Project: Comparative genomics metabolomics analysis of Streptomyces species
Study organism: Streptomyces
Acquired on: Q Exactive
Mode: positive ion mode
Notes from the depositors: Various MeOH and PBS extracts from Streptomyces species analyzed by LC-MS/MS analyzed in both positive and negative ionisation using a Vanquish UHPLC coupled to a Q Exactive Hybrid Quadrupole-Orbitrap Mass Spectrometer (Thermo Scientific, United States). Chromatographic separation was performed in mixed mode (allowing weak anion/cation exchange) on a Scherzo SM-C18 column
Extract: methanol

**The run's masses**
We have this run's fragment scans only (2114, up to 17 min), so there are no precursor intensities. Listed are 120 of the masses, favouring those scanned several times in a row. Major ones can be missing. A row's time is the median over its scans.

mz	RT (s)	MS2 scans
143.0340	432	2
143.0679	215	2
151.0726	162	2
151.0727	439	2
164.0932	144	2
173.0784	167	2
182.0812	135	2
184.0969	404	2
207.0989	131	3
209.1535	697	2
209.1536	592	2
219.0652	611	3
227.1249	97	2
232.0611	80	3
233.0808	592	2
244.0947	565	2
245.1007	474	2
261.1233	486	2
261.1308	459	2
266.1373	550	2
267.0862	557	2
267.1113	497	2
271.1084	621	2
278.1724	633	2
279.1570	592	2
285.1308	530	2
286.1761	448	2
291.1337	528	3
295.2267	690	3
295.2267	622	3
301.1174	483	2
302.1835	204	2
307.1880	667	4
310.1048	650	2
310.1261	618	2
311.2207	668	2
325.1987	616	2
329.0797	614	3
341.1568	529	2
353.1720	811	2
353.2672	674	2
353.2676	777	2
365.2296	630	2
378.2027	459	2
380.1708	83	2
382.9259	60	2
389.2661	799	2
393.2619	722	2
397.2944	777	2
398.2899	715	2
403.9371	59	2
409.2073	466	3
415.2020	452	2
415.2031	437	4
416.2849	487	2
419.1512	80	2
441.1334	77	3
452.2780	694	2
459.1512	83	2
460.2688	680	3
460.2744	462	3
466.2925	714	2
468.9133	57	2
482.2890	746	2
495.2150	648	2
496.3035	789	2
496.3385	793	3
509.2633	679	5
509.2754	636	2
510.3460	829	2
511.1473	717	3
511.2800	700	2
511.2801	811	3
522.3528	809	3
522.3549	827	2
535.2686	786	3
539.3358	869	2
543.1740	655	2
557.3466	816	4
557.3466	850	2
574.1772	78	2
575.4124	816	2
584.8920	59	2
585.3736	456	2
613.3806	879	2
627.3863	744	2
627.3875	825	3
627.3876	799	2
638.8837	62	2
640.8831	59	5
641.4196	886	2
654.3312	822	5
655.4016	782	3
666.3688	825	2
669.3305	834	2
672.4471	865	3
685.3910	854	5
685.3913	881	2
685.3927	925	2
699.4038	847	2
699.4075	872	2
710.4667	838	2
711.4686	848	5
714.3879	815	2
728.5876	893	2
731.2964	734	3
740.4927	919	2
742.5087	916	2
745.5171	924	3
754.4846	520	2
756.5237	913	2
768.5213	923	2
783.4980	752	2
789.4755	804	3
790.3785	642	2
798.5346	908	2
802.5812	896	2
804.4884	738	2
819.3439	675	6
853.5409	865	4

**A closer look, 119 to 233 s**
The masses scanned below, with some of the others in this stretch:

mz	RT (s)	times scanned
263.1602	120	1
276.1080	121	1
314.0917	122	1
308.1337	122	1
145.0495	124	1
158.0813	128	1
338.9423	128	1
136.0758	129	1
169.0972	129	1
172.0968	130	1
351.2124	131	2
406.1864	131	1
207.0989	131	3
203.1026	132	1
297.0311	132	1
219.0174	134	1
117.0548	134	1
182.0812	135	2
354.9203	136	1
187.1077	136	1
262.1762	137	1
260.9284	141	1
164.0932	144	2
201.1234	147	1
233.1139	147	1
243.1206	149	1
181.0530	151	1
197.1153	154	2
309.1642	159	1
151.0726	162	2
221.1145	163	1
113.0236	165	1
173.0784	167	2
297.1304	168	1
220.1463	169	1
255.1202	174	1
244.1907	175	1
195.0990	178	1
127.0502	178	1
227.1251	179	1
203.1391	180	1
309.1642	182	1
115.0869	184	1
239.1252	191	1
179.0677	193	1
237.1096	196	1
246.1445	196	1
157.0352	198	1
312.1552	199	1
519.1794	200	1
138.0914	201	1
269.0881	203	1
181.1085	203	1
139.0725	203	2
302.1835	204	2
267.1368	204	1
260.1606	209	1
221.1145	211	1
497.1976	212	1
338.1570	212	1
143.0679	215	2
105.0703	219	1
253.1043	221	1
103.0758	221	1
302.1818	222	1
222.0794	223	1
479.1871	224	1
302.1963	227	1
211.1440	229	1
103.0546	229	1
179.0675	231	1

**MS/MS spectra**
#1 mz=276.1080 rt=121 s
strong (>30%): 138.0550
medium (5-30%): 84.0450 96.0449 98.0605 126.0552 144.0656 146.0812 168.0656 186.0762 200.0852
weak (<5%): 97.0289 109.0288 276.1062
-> The ion is C11H18NO7+.
Assigned peaks:
m/z 276.1062 C11H18NO7+ precursor
m/z 186.0762 C8H12NO4+ (C3H6O3 lost)
m/z 168.0656 C8H10NO3+ (C3H8O4 lost)
m/z 146.0812 C6H12NO3+ (C5H6O4 lost)
m/z 144.0656 C6H10NO3+ (C5H8O4 lost)
m/z 138.0550 C7H8NO2+ (C4H10O5 lost)
m/z 126.0552 C6H8NO2+ (C5H10O5 lost)
m/z 98.0605 C5H8NO+ (C6H10O6 lost)
m/z 96.0449 C5H6NO+ (C6H12O6 lost)
m/z 84.0450 C4H6NO+ (C7H12O6 lost)

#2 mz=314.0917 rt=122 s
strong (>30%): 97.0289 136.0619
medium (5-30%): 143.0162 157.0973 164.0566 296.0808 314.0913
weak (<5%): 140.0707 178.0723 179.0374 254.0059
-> [M+H]+ of C11H15N5O4S. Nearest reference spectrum 5'-Deoxy-5'-(methylsulfinyl)adenosine, CS(=O)CC1OC(n2cnc3c(N)ncnc32)C(O)C1O; the fit is partial, so an isomer is as likely.
Assigned peaks:
m/z 314.0913 C11H16N5O4S+ precursor
m/z 178.0723 C7H8N5O+ (C4H8O3S lost)
m/z 164.0566 C6H6N5O+ (C5H10O3S lost)
m/z 143.0162 C6H7O2S+ (C5H9N5O2 lost)
m/z 136.0619 C5H6N5+ (C6H10O4S lost)
m/z 97.0289 C5H5O2+

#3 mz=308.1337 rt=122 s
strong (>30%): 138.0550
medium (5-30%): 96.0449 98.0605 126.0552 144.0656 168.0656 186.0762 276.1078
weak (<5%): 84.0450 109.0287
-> Ion C12H22NO8+, likely [M+H]+ of C12H21NO8; structure open.
Assigned peaks:
m/z 276.1078 C11H18NO7+ (CH4O lost)
m/z 186.0762 C8H12NO4+ (C4H10O4 lost)
m/z 168.0656 C8H10NO3+
m/z 144.0656 C6H10NO3+ (C6H12O5 lost)
m/z 138.0550 C7H8NO2+
m/z 126.0552 C6H8NO2+ (C6H14O6 lost)
m/z 98.0605 C5H8NO+
m/z 96.0449 C5H6NO+
m/z 84.0450 C4H6NO+
Candidates for C12H21NO8 [M+H]+, with the chance of each:
COC1OC(CO)C(O)C(OC(C)C(=O)O)C1NC(C)=O (0.47)
other (0.53)

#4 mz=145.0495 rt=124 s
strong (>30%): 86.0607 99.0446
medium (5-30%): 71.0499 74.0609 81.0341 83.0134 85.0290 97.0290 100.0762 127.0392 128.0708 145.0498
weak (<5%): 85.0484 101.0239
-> The ion is C6H9O4+.
Assigned peaks:
m/z 145.0498 C6H9O4+ precursor
m/z 127.0392 C6H7O3+ (H2O lost)
m/z 99.0446 C5H7O2+ (CH2O2 lost)
m/z 97.0290 C5H5O2+ (CH4O2 lost)
m/z 85.0290 C4H5O2+ (C2H4O2 lost)
m/z 83.0134 C4H3O2+ (C2H6O2 lost)
m/z 81.0341 C5H5O+ (CH2O2 + H2O lost)
m/z 71.0499 C4H7O+ (C2H2O3 lost)

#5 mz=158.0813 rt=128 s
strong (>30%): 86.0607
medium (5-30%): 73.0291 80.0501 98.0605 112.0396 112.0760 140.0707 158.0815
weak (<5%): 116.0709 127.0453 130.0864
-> The ion is C7H12NO3+.
Assigned peaks:
m/z 158.0815 C7H12NO3+ precursor
m/z 140.0707 C7H10NO2+ (H2O lost)
m/z 112.0760 C6H10NO+ (CH2O2 lost)
m/z 112.0396 C5H6NO2+ (C2H6O lost)
m/z 98.0605 C5H8NO+ (C2H4O2 lost)
m/z 86.0607 C4H8NO+ (C3H4O2 lost)
m/z 80.0501 C5H6N+ (C2H6O3 lost)
m/z 73.0291 C3H5O2+ (C4H7NO lost)

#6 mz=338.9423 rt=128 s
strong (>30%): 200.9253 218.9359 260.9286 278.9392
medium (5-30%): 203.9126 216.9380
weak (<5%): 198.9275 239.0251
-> Likely inorganic or metal-containing ion.

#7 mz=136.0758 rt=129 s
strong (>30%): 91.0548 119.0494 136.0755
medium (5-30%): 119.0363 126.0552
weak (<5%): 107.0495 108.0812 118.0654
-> The ion is C8H10NO+. Possibly formed in the source.
Assigned peaks:
m/z 136.0755 C8H10NO+ precursor
m/z 119.0494 C8H7O+ (NH3 lost)
m/z 118.0654 C8H8N+ (H2O lost)
m/z 91.0548 C7H7+ (CH3NO lost)

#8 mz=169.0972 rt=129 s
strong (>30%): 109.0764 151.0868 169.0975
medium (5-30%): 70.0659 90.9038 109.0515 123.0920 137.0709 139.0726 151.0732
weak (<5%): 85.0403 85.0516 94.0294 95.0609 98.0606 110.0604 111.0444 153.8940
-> Ion C8H13N2O2+, likely [M+H]+ of C8H12N2O2; structure open.
Assigned peaks:
m/z 169.0975 C8H13N2O2+ precursor
m/z 151.0868 C8H11N2O+ (H2O lost)
m/z 137.0709 C7H9N2O+ (CH4O lost)
m/z 123.0920 C7H11N2+ (CH2O2 lost)
m/z 110.0604 C6H8NO+ (C2H5NO lost)
m/z 109.0764 C6H9N2+ (C2H4O2 lost)
m/z 95.0609 C5H7N2+ (C3H6O2 lost)
m/z 94.0294 C5H4NO+ (C3H9NO lost)
m/z 70.0659 C4H8N+ (C4H5NO2 lost)

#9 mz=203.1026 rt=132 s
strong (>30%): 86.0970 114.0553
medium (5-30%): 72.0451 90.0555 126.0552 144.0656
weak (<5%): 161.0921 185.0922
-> Ion C8H15N2O4+, likely [M+H]+ of C8H14N2O4; structure open.
Assigned peaks:
m/z 161.0921 C6H13N2O3+ (C2H2O lost)
m/z 144.0656 C6H10NO3+ (C2H5NO lost)
m/z 126.0552 C6H8NO2+ (C2H7NO2 lost)
m/z 114.0553 C5H8NO2+ (C3H7NO2 lost)
m/z 90.0555 C3H8NO2+ (C5H7NO2 lost)
m/z 86.0970 C5H12N+ (C3H3NO4 lost)
m/z 72.0451 C3H6NO+ (C5H9NO3 lost)
Candidates for C8H14N2O4 [M+H]+, with the chance of each:
3-(3-acetamidopropanoylamino)propanoic acid, CC(=O)NCCC(=O)NCCC(=O)O (0.08)
2-[[(2S)-2-acetamidopropanoyl]amino]propanoic acid, CC(=O)NC(C)C(=O)NC(C)C(=O)O (0.05)
2-(3-acetamidopropanoylamino)propanoic acid, CC(=O)NCCC(=O)NC(C)C(=O)O (in silico) (0.04)
other (0.83)

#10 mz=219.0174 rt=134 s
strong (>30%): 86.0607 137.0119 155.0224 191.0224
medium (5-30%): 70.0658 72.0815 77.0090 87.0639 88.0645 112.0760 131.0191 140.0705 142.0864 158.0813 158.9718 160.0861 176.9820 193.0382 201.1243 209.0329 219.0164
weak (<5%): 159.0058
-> Neutral losses: CO to 191.0224. Low-mass fragments fit 86.0607 C4H8NO+, 70.0658 C4H8N+. Tentative formulas, best first: C7H8ClN2O4+, score 0.09.

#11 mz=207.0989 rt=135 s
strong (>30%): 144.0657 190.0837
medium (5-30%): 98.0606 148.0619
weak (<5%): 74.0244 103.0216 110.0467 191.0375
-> Low-mass fragments fit 148.0619 C6H6N5+, 144.0657 C6H10NO3+, 98.0606 C5H8NO+.

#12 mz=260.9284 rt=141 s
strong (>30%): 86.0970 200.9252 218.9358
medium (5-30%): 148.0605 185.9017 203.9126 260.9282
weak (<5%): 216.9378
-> Likely inorganic or metal-containing ion.

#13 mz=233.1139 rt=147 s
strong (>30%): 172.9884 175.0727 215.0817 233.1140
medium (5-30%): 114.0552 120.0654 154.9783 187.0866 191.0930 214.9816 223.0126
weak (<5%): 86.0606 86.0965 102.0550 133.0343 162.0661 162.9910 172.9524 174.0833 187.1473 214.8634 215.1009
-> Ion formula probably C9H17N2O5+. This scan alone may not settle the call.

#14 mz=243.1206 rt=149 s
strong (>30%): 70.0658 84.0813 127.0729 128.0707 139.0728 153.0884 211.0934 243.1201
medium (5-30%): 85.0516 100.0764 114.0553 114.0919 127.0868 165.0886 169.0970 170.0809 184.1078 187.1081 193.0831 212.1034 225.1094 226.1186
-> Neutral losses: H2O to 225.1094. Low-mass fragments fit 127.0868 C6H11N2O+, 114.0919 C6H12NO+, 100.0764 C5H10NO+, 84.0813 C5H10N+, 70.0658 C4H8N+. Tentative formulas, best first: C8H15N6O3+, score 0.38.

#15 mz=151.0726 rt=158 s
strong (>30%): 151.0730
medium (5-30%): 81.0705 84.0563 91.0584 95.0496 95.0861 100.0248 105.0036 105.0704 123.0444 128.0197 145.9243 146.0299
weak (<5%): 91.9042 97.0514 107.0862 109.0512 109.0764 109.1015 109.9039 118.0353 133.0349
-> Low-mass fragments fit 109.0764 C6H9N2+, 109.0512 C4H5N4+, 97.0514 C3H5N4+, 95.0861 C7H11+, 95.0496 C6H7O+, 84.0563 C3H6N3+, 81.0705 C6H9+.

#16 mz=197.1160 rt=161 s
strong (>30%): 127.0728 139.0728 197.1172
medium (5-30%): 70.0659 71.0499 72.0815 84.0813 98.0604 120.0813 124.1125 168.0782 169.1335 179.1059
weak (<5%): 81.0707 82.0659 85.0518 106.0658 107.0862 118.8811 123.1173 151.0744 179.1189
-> Neutral losses: H2O to 179.1059. Low-mass fragments fit 124.1125 C8H14N+, 120.0813 C8H10N+, 72.0815 C4H10N+, 71.0499 C4H7O+.

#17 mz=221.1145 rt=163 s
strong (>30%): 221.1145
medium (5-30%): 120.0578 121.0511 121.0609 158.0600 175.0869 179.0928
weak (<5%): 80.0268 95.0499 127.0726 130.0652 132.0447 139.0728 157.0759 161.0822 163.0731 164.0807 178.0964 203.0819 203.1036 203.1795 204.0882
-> Neutral losses: H2O to 203.1036. Low-mass fragments fit 161.0822 C8H9N4+, 121.0511 C5H5N4+, 95.0499 C6H7O+.

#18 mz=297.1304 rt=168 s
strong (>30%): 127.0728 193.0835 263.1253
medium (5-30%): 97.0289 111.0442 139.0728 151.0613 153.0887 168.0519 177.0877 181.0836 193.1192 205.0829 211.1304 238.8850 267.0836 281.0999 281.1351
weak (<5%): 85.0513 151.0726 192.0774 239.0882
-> Neutral losses: C3H2O3 to 211.1304. Low-mass fragments fit 111.0442 C6H7O2+, 97.0289 C5H5O2+.

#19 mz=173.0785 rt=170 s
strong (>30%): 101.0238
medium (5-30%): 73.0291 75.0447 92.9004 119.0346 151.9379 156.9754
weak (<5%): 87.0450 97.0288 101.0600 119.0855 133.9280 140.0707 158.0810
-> The ion is C6H14NaO4+. Another ion of the same compound would help confirm this.

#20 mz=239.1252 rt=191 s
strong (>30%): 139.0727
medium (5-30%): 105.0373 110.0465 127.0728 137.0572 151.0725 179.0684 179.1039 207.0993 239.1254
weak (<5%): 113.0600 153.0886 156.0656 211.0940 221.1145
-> Tentative formulas, best first: C11H20NaO4+, score 0.10.

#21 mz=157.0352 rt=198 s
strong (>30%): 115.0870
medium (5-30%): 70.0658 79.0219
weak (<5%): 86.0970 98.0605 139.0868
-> Not annotated.

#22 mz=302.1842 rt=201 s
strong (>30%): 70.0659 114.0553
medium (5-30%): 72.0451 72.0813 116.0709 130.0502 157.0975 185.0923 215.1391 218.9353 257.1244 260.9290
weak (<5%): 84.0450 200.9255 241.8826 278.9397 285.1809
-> Low-mass fragments fit 157.0975 C7H13N2O2+, 116.0709 C5H10NO2+, 114.0553 C5H8NO2+, 72.0813 C4H10N+, 72.0451 C3H6NO+.

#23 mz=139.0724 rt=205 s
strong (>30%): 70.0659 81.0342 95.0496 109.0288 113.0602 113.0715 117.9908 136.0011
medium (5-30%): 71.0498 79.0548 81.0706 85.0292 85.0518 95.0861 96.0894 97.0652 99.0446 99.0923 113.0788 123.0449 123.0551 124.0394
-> Low-mass fragments fit 97.0652 C6H9O+, 71.0498 C4H7O+.

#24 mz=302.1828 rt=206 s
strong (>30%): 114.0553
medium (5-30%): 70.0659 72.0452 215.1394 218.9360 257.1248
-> Neutral losses: C2H7N to 257.1248. Low-mass fragments fit 114.0553 C5H8NO2+, 70.0659 C4H8N+.

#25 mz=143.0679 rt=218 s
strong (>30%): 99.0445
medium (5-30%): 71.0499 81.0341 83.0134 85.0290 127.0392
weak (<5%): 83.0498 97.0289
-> Low-mass fragments fit 99.0445 C5H7O2+, 85.0290 C4H5O2+, 83.0134 C4H3O2+, 71.0499 C4H7O+. Tentative formulas, best first: C5H12NaO3+, score 0.18.

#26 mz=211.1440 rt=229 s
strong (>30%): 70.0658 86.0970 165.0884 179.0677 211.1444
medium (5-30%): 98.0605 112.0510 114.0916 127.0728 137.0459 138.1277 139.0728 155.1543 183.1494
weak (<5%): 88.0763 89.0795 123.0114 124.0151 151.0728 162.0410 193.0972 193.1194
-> Tentatively Cyclo(proline-leucine), CC(C)CC1NC(=O)C2CCCN2C1=O or a related isomer (C11H18N2O2, [M+H]+).
Assigned peaks:
m/z 211.1444 C11H19N2O2+ precursor
m/z 183.1494 C10H19N2O+ (CO lost)
m/z 155.1543 C9H19N2+ (C2O2 lost)
m/z 138.1277 C9H16N+ (C2H3NO2 lost)
m/z 114.0916 C6H12NO+ (C5H7NO lost)
m/z 98.0605 C5H8NO+ (C6H11NO lost)
m/z 88.0763 C4H10NO+ (C7H9NO lost)
m/z 86.0970 C5H12N+ (C6H7NO2 lost)
m/z 70.0658 C4H8N+ (C7H11NO2 lost)

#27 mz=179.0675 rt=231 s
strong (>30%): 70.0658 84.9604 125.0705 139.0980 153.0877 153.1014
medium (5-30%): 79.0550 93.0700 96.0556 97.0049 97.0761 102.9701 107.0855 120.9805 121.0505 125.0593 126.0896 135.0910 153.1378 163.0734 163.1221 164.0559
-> Low-mass fragments fit 107.0855 C8H11+, 97.0761 C5H9N2+, 96.0556 C4H6N3+, 93.0700 C7H9+.

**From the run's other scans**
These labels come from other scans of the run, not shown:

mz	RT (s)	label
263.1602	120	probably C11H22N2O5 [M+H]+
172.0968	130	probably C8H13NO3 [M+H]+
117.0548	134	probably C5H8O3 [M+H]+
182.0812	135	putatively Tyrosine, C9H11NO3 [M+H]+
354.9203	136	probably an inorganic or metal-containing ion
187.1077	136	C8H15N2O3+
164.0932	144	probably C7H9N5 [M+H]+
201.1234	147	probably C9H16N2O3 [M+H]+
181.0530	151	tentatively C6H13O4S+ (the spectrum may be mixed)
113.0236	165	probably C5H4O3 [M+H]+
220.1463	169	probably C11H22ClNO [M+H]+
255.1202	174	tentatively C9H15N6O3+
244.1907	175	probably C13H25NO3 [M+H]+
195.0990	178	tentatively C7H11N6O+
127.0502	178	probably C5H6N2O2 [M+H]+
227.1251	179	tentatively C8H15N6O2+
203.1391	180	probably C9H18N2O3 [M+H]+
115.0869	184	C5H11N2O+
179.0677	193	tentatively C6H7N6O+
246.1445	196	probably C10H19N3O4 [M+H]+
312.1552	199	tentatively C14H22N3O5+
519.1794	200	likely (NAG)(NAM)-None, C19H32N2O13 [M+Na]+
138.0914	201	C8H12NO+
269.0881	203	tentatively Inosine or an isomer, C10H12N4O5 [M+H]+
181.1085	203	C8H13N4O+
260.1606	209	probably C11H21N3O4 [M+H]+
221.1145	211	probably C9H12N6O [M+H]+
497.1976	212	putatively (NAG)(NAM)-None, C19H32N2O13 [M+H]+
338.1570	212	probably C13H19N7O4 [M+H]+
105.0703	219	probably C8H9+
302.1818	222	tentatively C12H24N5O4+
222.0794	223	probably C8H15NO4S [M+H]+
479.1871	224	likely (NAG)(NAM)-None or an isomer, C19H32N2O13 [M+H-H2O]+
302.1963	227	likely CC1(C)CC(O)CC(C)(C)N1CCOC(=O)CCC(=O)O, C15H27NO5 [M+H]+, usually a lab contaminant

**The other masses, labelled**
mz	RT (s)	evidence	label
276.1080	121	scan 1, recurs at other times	C11H18NO7+ (perhaps background, or a peak's tail)
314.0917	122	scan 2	tentatively 5'-Deoxy-5'-(methylsulfinyl)adenosine or an isomer, C11H15N5O4S [M+H]+
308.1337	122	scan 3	probably C12H21NO8 [M+H]+
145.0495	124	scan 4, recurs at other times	C6H9O4+ (perhaps background, or a peak's tail)
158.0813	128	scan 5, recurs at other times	C7H12NO3+ (perhaps background, or a peak's tail)
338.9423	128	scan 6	probably an inorganic or metal-containing ion
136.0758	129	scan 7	C8H10NO+
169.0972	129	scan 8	probably C8H12N2O2 [M+H]+
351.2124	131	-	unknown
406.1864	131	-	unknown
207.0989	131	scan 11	unknown
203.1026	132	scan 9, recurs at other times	probably C8H14N2O4 [M+H]+ (perhaps background, or a peak's tail)
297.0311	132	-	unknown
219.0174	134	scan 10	unknown
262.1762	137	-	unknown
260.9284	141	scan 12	probably an inorganic or metal-containing ion
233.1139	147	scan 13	tentatively C9H17N2O5+
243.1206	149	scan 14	unknown
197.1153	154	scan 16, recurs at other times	unknown (perhaps background, or a peak's tail)
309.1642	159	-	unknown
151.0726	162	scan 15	unknown
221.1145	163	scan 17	unknown
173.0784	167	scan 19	probably C6H14NaO4+
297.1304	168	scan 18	unknown
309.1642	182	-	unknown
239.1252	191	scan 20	unknown
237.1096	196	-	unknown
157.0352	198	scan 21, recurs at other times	unknown (perhaps background, or a peak's tail)
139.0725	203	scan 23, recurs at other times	unknown (perhaps background, or a peak's tail)
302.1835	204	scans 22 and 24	unknown
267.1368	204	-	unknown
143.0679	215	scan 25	unknown
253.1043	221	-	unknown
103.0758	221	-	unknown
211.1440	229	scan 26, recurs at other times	tentatively Cyclo(proline-leucine) or an isomer, C11H18N2O2 [M+H]+ (perhaps background, or a peak's tail)
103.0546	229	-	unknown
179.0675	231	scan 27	unknown